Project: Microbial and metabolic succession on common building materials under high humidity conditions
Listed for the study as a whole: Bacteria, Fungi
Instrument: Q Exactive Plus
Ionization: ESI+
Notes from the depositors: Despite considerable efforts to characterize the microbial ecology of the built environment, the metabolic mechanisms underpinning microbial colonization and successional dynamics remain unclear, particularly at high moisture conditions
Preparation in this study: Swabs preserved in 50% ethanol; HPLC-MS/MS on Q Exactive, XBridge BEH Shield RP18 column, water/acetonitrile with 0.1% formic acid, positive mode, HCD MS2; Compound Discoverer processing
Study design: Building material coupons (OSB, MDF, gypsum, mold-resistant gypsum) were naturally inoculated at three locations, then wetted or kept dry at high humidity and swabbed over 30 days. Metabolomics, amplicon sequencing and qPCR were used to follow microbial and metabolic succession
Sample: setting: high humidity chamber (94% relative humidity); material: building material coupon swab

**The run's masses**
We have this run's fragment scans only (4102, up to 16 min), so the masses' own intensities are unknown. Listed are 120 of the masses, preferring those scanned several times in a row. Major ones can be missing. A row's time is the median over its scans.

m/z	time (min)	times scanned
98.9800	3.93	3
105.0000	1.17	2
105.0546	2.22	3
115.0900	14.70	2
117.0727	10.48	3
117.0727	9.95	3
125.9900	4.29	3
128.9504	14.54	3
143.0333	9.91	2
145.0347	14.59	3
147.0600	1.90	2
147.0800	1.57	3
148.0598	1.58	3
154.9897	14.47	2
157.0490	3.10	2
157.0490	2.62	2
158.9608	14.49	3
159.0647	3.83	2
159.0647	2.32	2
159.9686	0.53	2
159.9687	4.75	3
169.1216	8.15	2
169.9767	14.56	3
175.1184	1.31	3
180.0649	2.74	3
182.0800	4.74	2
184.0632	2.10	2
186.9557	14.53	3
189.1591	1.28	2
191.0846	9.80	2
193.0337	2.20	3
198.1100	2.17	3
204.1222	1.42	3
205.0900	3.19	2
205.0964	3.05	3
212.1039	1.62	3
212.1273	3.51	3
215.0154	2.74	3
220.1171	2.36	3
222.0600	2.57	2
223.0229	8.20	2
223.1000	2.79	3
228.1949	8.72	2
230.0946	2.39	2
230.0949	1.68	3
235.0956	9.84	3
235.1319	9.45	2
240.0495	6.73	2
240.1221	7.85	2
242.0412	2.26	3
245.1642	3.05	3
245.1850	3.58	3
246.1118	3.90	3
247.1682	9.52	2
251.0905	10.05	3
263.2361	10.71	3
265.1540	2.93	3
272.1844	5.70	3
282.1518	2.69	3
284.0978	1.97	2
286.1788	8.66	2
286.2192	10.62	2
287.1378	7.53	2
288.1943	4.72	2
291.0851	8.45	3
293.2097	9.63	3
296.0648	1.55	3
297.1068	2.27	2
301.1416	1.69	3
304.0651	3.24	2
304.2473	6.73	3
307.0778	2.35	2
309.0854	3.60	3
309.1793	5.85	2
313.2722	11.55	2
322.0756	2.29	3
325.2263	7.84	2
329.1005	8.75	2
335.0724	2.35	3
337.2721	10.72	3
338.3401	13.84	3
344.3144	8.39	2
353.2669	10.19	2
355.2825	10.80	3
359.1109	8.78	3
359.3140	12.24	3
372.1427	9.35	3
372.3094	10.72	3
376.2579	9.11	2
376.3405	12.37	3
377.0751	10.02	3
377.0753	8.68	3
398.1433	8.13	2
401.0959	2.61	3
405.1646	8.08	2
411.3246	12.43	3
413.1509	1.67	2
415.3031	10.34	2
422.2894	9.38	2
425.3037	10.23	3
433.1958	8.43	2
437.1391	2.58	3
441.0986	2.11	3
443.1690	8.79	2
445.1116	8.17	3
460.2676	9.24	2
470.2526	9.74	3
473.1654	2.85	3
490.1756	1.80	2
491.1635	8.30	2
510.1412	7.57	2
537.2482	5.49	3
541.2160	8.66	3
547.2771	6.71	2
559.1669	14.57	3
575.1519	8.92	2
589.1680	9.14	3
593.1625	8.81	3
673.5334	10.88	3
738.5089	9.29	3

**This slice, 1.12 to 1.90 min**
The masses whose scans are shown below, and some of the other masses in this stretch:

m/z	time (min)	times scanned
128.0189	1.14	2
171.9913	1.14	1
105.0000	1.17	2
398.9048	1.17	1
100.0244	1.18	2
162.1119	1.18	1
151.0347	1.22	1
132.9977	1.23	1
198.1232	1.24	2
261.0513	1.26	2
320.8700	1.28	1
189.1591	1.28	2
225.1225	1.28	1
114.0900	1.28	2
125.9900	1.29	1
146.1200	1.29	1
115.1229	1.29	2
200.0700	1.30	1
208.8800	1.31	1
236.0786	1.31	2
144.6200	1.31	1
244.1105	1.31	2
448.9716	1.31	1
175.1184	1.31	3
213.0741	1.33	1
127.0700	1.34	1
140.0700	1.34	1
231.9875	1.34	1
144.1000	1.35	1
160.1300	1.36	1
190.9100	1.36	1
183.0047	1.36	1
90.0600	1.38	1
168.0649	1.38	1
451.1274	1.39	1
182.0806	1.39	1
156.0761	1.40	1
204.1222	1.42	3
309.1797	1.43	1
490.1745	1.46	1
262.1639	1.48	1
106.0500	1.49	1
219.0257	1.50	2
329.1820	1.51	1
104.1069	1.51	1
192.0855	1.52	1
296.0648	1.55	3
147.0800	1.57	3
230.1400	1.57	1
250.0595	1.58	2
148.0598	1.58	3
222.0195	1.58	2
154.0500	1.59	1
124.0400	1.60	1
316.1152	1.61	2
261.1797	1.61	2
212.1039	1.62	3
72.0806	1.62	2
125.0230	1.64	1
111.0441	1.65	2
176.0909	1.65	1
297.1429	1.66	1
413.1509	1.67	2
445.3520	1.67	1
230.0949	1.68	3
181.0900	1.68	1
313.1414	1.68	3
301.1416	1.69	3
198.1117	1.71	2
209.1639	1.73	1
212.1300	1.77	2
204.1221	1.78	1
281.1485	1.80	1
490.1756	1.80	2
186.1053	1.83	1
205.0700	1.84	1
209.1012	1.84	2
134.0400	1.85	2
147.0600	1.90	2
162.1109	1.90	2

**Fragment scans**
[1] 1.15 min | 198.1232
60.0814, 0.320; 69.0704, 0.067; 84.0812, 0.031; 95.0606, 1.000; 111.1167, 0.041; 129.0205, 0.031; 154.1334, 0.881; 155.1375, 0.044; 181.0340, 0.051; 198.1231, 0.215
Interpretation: Assigned product ions: 154.1334 C8H16N3+, 95.0606 C5H7N2+. Likely Hercynine, C[N+](C)(C)C(Cc1cnc[nH]1)C(=O)[O-] (C9H15N3O2, [M+H]+). (p = 0.75).
Structure candidates for C9H15N3O2 [M+H]+, most likely first:
  75% Hercynine, C[N+](C)(C)C(Cc1cnc[nH]1)C(=O)[O-]
  25% something else

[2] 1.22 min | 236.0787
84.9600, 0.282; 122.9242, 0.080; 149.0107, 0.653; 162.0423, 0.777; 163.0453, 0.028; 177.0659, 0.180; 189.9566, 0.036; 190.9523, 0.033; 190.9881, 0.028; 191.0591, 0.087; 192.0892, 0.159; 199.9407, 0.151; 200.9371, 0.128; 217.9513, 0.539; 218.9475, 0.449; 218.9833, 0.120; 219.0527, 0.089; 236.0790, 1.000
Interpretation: Appears at about the same time as scan 1, and together they fit one molecule, C9H15N3O2, as [M+H]+ there and [M+K]+ here. So this ion is probably C9H15KN3O2+.

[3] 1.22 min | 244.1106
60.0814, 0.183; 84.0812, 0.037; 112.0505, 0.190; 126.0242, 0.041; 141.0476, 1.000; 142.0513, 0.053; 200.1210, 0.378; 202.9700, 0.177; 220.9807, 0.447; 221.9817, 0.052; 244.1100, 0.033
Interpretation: Fragment formulas: 200.1210 C9H18N3S+, 141.0476 C6H9N2S+, 112.0505 C4H6N3O+, 60.0814 C3H10N+. [M+H]+ of C10H17N3O2S; best candidate, uncertain: S-methyl-ergothioneine, CSc1ncc(CC(C(=O)[O-])[N+](C)(C)C)[nH]1. (p = 0.69). Class: Carboxylic acids and derivatives.
Structure candidates for C10H17N3O2S [M+H]+, most likely first:
  69% S-methyl-ergothioneine, CSc1ncc(CC(C(=O)[O-])[N+](C)(C)C)[nH]1
  31% something else

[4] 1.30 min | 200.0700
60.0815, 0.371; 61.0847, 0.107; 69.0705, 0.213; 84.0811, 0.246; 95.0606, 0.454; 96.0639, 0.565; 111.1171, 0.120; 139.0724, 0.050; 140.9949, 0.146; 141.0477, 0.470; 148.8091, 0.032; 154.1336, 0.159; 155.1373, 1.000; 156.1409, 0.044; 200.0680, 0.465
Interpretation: Fragments with one fitting formula: 95.0606 C5H7N2+, 69.0705 C5H9+, 60.0815 C3H10N+.

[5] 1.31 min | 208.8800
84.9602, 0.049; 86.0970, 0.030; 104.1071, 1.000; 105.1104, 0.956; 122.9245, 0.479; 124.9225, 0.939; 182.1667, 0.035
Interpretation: Reads as inorganic or metal-containing ion. A better scan would help confirm this. (p = 0.78)

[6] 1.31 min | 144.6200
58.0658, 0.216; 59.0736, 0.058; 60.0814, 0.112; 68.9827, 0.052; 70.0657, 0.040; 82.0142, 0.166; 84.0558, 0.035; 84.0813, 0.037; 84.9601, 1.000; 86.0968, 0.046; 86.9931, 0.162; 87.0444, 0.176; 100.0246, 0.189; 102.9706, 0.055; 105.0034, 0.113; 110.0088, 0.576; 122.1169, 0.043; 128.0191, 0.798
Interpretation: Not annotated.

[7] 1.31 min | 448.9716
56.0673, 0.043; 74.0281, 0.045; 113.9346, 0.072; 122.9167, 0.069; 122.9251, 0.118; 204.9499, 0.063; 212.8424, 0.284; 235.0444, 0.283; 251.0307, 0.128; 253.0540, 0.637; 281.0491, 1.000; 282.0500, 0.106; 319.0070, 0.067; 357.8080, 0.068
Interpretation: Reads as siloxane background ion. (p = 0.95)

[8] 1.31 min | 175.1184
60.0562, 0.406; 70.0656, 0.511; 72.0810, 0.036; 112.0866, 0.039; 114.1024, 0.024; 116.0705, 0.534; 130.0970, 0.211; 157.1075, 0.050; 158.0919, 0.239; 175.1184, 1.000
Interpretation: The precursor loses H3N (ammonia) to 158.0919. Neutral formula C6H14N4O2 ([M+H]+); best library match Arginine, SMILES N=C(N)NCCCC(N)C(=O)O. Class: Organic acids and derivatives / Carboxylic acids and derivatives.

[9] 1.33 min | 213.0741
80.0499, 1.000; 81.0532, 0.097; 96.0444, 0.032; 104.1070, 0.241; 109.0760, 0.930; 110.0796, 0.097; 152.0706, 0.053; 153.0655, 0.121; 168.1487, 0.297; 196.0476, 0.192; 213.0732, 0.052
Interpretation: Comes out with scan 8, and the two masses fit one molecule, C6H14N4O2, as [M+H]+ there and [M+K]+ here. [M+K]+ of C6H14N4O2; best candidate, uncertain: Arginine, NC(N)=NCCCC(N)C(=O)O. (p = 0.63) Class: Carboxylic acids and derivatives. Another ion of the same compound would help confirm this.

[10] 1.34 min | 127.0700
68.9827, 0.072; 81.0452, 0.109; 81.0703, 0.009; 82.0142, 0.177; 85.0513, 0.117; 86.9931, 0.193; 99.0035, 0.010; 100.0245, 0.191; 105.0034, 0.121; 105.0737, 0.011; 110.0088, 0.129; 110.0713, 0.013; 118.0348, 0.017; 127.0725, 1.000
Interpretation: No confident match or formula.

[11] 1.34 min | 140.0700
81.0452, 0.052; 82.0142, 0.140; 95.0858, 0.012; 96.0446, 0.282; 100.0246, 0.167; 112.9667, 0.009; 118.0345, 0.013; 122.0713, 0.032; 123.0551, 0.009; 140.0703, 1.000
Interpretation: Ion formula C7H10NO2+; adduct and structure open.

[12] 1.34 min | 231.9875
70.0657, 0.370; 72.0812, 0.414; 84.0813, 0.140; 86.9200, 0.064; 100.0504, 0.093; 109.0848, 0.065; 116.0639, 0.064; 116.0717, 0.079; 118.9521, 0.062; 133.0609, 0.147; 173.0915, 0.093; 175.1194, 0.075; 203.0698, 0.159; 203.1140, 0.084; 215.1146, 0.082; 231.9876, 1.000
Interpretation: No confident match or formula.

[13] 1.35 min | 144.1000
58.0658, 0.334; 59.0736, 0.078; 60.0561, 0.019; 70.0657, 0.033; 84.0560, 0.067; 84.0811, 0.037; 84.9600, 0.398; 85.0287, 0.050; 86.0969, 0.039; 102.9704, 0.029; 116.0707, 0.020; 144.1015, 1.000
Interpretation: Assigned product ions: 86.0969 C5H12N+, 85.0287 C4H5O2+, 84.0811 C5H10N+, 58.0658 C3H8N+. Best ion formula, uncertain: C7H14NO2+. (p = 0.90)

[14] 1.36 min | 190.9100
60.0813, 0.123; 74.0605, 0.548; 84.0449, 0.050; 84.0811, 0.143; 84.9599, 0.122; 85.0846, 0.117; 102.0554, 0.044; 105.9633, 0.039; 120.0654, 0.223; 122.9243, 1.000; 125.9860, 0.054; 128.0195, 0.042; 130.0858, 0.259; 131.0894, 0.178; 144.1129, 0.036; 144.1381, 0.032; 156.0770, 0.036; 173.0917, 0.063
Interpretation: Reads as inorganic or metal-containing ion. A better scan would help confirm this. (p = 0.75)

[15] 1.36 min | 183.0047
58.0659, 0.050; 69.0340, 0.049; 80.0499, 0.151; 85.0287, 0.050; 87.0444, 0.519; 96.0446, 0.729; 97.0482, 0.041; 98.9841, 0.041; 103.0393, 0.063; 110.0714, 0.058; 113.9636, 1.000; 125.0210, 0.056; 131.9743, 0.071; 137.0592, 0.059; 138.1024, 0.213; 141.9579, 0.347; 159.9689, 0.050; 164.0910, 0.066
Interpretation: Best ion formula, uncertain: C6H8KO4+. Another ion of the same compound would help confirm this. Much of the strong signal is not assigned to this ion.

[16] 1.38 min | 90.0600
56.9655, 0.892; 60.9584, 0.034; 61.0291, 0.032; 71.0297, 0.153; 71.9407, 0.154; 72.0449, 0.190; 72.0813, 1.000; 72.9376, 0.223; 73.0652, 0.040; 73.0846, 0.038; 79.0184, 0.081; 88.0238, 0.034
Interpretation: Not annotated.

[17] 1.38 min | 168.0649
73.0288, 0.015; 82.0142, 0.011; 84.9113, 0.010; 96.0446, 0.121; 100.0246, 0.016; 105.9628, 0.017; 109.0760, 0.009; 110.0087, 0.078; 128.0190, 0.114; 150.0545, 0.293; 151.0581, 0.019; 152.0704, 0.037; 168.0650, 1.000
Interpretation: Fragment formulas: 150.0545 C8H8NO2+, 96.0446 C5H6NO+, 73.0288 C3H5O2+. Best ion formula, uncertain: C8H10NO3+. (p = 0.51)

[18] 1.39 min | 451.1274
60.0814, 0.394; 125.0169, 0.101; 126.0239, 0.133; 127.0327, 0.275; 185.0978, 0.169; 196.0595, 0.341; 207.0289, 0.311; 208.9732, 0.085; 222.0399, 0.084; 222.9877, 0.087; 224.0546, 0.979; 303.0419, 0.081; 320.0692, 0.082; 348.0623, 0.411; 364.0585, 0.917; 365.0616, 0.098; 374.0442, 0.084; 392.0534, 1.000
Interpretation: Candidate ion formulas, none certain: C19H23N4O7S+, score 0.11. Fragments with one fitting formula: 60.0814 C3H10N+.

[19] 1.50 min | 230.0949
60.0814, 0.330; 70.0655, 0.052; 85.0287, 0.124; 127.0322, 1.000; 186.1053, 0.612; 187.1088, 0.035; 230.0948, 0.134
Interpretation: Losses: CO2 (carbon dioxide) to 186.1053. Marker ions: 60.0814 protonated trimethylamine. Ergothioneine, C9H16N3O2S, [M]+, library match (level 2). SMILES C[N+](C)(C)C(Cc1c[nH]c(=S)[nH]1)C(=O)O. Class: Carboxylic acids and derivatives.

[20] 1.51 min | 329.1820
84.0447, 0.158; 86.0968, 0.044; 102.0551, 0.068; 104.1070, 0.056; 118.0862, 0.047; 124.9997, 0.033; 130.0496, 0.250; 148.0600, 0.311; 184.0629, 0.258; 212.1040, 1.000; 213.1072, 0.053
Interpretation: Fragments with one fitting formula: 130.0496 C5H8NO3+, 104.1070 C5H14NO+, 102.0551 C4H8NO2+, 84.0447 C4H6NO+. Possible markers: 84.0447 (glutamate or glutamine fragment).

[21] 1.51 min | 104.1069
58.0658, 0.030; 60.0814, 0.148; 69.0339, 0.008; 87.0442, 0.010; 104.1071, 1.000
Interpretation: Peaks explained: 60.0814 C3H10N+, 58.0658 C3H8N+. Ion formula C5H14NO+; adduct and structure open. (p = 1.00) Class: Organonitrogen compounds. May be an in-source fragment.

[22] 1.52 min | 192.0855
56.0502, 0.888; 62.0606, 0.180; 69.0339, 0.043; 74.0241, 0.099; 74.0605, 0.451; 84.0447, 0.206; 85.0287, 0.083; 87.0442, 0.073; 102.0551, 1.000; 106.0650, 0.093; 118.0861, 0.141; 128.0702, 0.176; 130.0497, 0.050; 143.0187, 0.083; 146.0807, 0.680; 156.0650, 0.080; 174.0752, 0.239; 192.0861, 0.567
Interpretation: Peaks explained: 146.0807 C6H12NO3+, 102.0551 C4H8NO2+, 56.0502 C3H6N+. Likely formula C7H13NO5 ([M+H]+, ion C7H14NO5+). (p = 0.96). Class: Carboxylic acids and derivatives.
Structure candidates for C7H13NO5 [M+H]+, most likely first:
  8% 2-amino-4-(2-hydroxypropanoyloxy)butanoic acid, CC(O)C(=O)OCCC(N)C(=O)O
  6% NC(CCOCCC(=O)O)C(=O)O (in silico)
  86% something else

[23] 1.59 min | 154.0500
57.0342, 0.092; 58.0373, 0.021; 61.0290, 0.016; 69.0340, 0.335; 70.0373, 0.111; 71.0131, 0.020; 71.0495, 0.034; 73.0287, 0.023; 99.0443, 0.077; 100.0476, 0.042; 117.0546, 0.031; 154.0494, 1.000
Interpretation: Best ion formula, uncertain: C7H8NO3+. May be an in-source fragment. (p = 0.77)

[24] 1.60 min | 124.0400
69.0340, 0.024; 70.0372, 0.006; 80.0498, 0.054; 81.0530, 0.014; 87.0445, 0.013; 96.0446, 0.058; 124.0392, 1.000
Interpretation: Losses from the precursor: CO to 96.0446, CO2 to 80.0498. Fragments with one fitting formula: 96.0446 C5H6NO+, 80.0498 C5H6N+, 69.0340 C4H5O+.

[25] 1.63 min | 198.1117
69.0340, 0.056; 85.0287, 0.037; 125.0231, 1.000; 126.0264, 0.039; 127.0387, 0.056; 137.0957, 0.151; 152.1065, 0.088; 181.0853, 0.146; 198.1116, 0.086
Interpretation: Fragments: 181.0853 C10H13O3+, 137.0957 C9H13O+, 125.0231 C6H5O3+. Ion formula C10H16NO3+; adduct and structure open. (p = 1.00) Class: Pyrans.

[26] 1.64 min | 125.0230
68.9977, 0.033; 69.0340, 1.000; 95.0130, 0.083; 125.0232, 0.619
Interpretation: Ion formula C6H5O3+; adduct and structure open. May be an in-source fragment. (p = 0.99)

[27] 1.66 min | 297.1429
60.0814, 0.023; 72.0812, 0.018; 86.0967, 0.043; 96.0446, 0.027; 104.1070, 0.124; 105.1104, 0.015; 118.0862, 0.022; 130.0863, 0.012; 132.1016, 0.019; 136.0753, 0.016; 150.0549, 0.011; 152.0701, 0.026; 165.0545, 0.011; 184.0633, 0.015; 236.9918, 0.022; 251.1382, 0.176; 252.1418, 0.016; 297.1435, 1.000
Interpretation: Best ion formula, uncertain: C14H21N2O5+. (p = 0.63) Class: Carboxylic acids and derivatives.

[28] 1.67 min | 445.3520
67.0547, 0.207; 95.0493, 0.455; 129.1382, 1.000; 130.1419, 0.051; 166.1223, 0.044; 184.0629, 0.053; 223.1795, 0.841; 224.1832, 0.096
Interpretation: Fragments: 223.1795 C13H23N2O+, 129.1382 C7H17N2+, 95.0493 C6H7O+. Ion formula C26H45N4O2+; adduct and structure open. (p = 0.98)

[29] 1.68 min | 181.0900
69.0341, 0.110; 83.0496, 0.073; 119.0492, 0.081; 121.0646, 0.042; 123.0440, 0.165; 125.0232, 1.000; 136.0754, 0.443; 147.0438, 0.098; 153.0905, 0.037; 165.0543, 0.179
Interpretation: Not annotated.

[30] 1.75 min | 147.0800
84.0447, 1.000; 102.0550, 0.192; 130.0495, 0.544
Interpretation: Unassigned.

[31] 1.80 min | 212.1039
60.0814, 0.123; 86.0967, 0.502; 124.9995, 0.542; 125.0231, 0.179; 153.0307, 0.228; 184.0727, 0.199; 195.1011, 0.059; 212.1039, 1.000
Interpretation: Peaks explained: 153.0307 C4H10O4P+, 124.9995 C2H6O4P+, 86.0967 C5H12N+. Likely 2-[ethoxy(hydroxy)phosphoryl]oxyethyl-trimethylazanium, CCOP(=O)(O)OCC[N+](C)(C)C (C7H19NO4P, [M]+). (p = 0.78).
Structure candidates for C7H19NO4P [M]+, most likely first:
  78% 2-[ethoxy(hydroxy)phosphoryl]oxyethyl-trimethylazanium, CCOP(=O)(O)OCC[N+](C)(C)C
  22% something else

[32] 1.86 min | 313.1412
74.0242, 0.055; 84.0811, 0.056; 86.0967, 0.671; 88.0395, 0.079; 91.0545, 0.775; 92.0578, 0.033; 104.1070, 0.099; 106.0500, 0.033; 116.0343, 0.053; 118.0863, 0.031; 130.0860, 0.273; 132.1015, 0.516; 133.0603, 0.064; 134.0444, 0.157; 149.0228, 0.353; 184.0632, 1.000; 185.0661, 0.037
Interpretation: Fragments with one fitting formula: 130.0860 C6H12NO2+, 104.1070 C5H14NO+, 91.0545 C7H7+, 88.0395 C3H6NO2+, 86.0967 C5H12N+. Possible markers: 91.0545 (benzyl or tropylium), 86.0967 (leucine or isoleucine immonium).

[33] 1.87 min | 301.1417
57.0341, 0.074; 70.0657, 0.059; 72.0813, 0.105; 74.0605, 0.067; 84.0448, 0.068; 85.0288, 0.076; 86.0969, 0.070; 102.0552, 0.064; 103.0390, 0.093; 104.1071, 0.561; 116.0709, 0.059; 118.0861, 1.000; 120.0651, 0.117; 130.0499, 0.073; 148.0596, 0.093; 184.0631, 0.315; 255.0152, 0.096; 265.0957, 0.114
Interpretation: Best ion formula, uncertain: C16H22NaO4+. Another ion of the same compound would help confirm this. Much of the strong signal is not assigned to this ion.

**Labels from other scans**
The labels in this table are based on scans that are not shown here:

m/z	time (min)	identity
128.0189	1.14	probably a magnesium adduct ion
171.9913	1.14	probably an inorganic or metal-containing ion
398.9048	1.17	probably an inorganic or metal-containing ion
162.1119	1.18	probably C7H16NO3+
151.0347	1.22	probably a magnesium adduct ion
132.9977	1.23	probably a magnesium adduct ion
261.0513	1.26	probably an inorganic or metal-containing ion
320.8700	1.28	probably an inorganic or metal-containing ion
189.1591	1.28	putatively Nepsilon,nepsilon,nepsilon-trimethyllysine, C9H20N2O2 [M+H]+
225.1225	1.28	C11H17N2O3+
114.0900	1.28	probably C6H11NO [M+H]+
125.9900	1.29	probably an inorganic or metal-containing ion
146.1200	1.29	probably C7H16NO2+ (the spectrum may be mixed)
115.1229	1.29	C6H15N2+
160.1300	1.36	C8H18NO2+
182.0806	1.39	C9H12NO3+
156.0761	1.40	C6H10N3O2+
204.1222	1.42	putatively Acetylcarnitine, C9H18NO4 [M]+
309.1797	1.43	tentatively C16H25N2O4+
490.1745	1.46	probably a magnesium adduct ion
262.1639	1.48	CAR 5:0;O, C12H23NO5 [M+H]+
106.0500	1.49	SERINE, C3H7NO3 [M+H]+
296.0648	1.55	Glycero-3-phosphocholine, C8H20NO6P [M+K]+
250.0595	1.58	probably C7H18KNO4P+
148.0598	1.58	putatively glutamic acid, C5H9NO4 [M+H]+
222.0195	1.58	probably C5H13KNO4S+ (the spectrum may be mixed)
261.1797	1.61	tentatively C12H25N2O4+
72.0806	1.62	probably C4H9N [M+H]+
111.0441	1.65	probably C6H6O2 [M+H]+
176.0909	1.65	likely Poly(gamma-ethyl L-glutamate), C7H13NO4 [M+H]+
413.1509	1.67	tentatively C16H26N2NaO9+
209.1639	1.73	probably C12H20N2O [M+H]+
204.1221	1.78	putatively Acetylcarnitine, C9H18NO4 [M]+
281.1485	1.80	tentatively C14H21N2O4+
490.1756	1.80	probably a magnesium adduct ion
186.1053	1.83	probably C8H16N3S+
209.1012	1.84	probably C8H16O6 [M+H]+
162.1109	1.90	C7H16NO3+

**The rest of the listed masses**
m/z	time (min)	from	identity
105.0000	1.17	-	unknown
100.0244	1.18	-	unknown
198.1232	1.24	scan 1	likely Hercynine, C9H15N3O2 [M+H]+
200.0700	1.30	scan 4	unknown
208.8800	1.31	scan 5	probably an inorganic or metal-containing ion
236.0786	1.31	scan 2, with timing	probably [M+K]+ of the molecule that gives 198.1232 (likely Hercynine)
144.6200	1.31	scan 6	unknown
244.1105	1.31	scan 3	tentatively S-methyl-ergothioneine, C10H17N3O2S [M+H]+
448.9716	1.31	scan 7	probably a siloxane background ion
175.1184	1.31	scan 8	putatively Arginine, C6H14N4O2 [M+H]+
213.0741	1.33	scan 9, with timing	probably [M+K]+ of the molecule that gives 175.1184 (putatively Arginine)
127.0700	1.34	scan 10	unknown
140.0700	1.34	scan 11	probably C7H10NO2+
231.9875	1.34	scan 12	unknown
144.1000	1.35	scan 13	tentatively C7H14NO2+
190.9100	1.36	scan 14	probably an inorganic or metal-containing ion
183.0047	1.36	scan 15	tentatively C6H8KO4+ (the spectrum may be mixed)
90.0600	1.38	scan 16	unknown
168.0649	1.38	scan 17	tentatively C8H10NO3+
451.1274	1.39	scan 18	unknown
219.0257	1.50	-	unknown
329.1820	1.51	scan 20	unknown
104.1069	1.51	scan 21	C5H14NO+
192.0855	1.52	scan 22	probably C7H13NO5 [M+H]+
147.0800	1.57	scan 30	unknown
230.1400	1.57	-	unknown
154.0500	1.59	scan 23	tentatively C7H8NO3+
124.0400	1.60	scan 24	unknown
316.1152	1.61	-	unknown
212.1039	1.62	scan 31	likely 2-[ethoxy(hydroxy)phosphoryl]oxyethyl-trimethylazanium, C7H19NO4P [M]+
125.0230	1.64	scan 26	C6H5O3+
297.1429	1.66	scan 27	tentatively C14H21N2O5+
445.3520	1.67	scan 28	C26H45N4O2+
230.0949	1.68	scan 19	putatively Ergothioneine, C9H16N3O2S [M]+
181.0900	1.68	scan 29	unknown
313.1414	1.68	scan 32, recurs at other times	unknown (perhaps background, or a peak's tail)
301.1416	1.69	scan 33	tentatively C16H22NaO4+ (the spectrum may be mixed)
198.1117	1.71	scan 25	C10H16NO3+
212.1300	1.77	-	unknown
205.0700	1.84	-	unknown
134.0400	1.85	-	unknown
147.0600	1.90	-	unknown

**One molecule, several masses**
- At 1.24 min, 2 masses probably come from one molecule, likely Hercynine (C9H15N3O2): 198.1232 [M+H]+ and 236.0786 [M+K]+.
- At 1.31 min, 2 masses probably come from one molecule, putatively Arginine (C6H14N4O2): 175.1184 [M+H]+ and 213.0741 [M+K]+.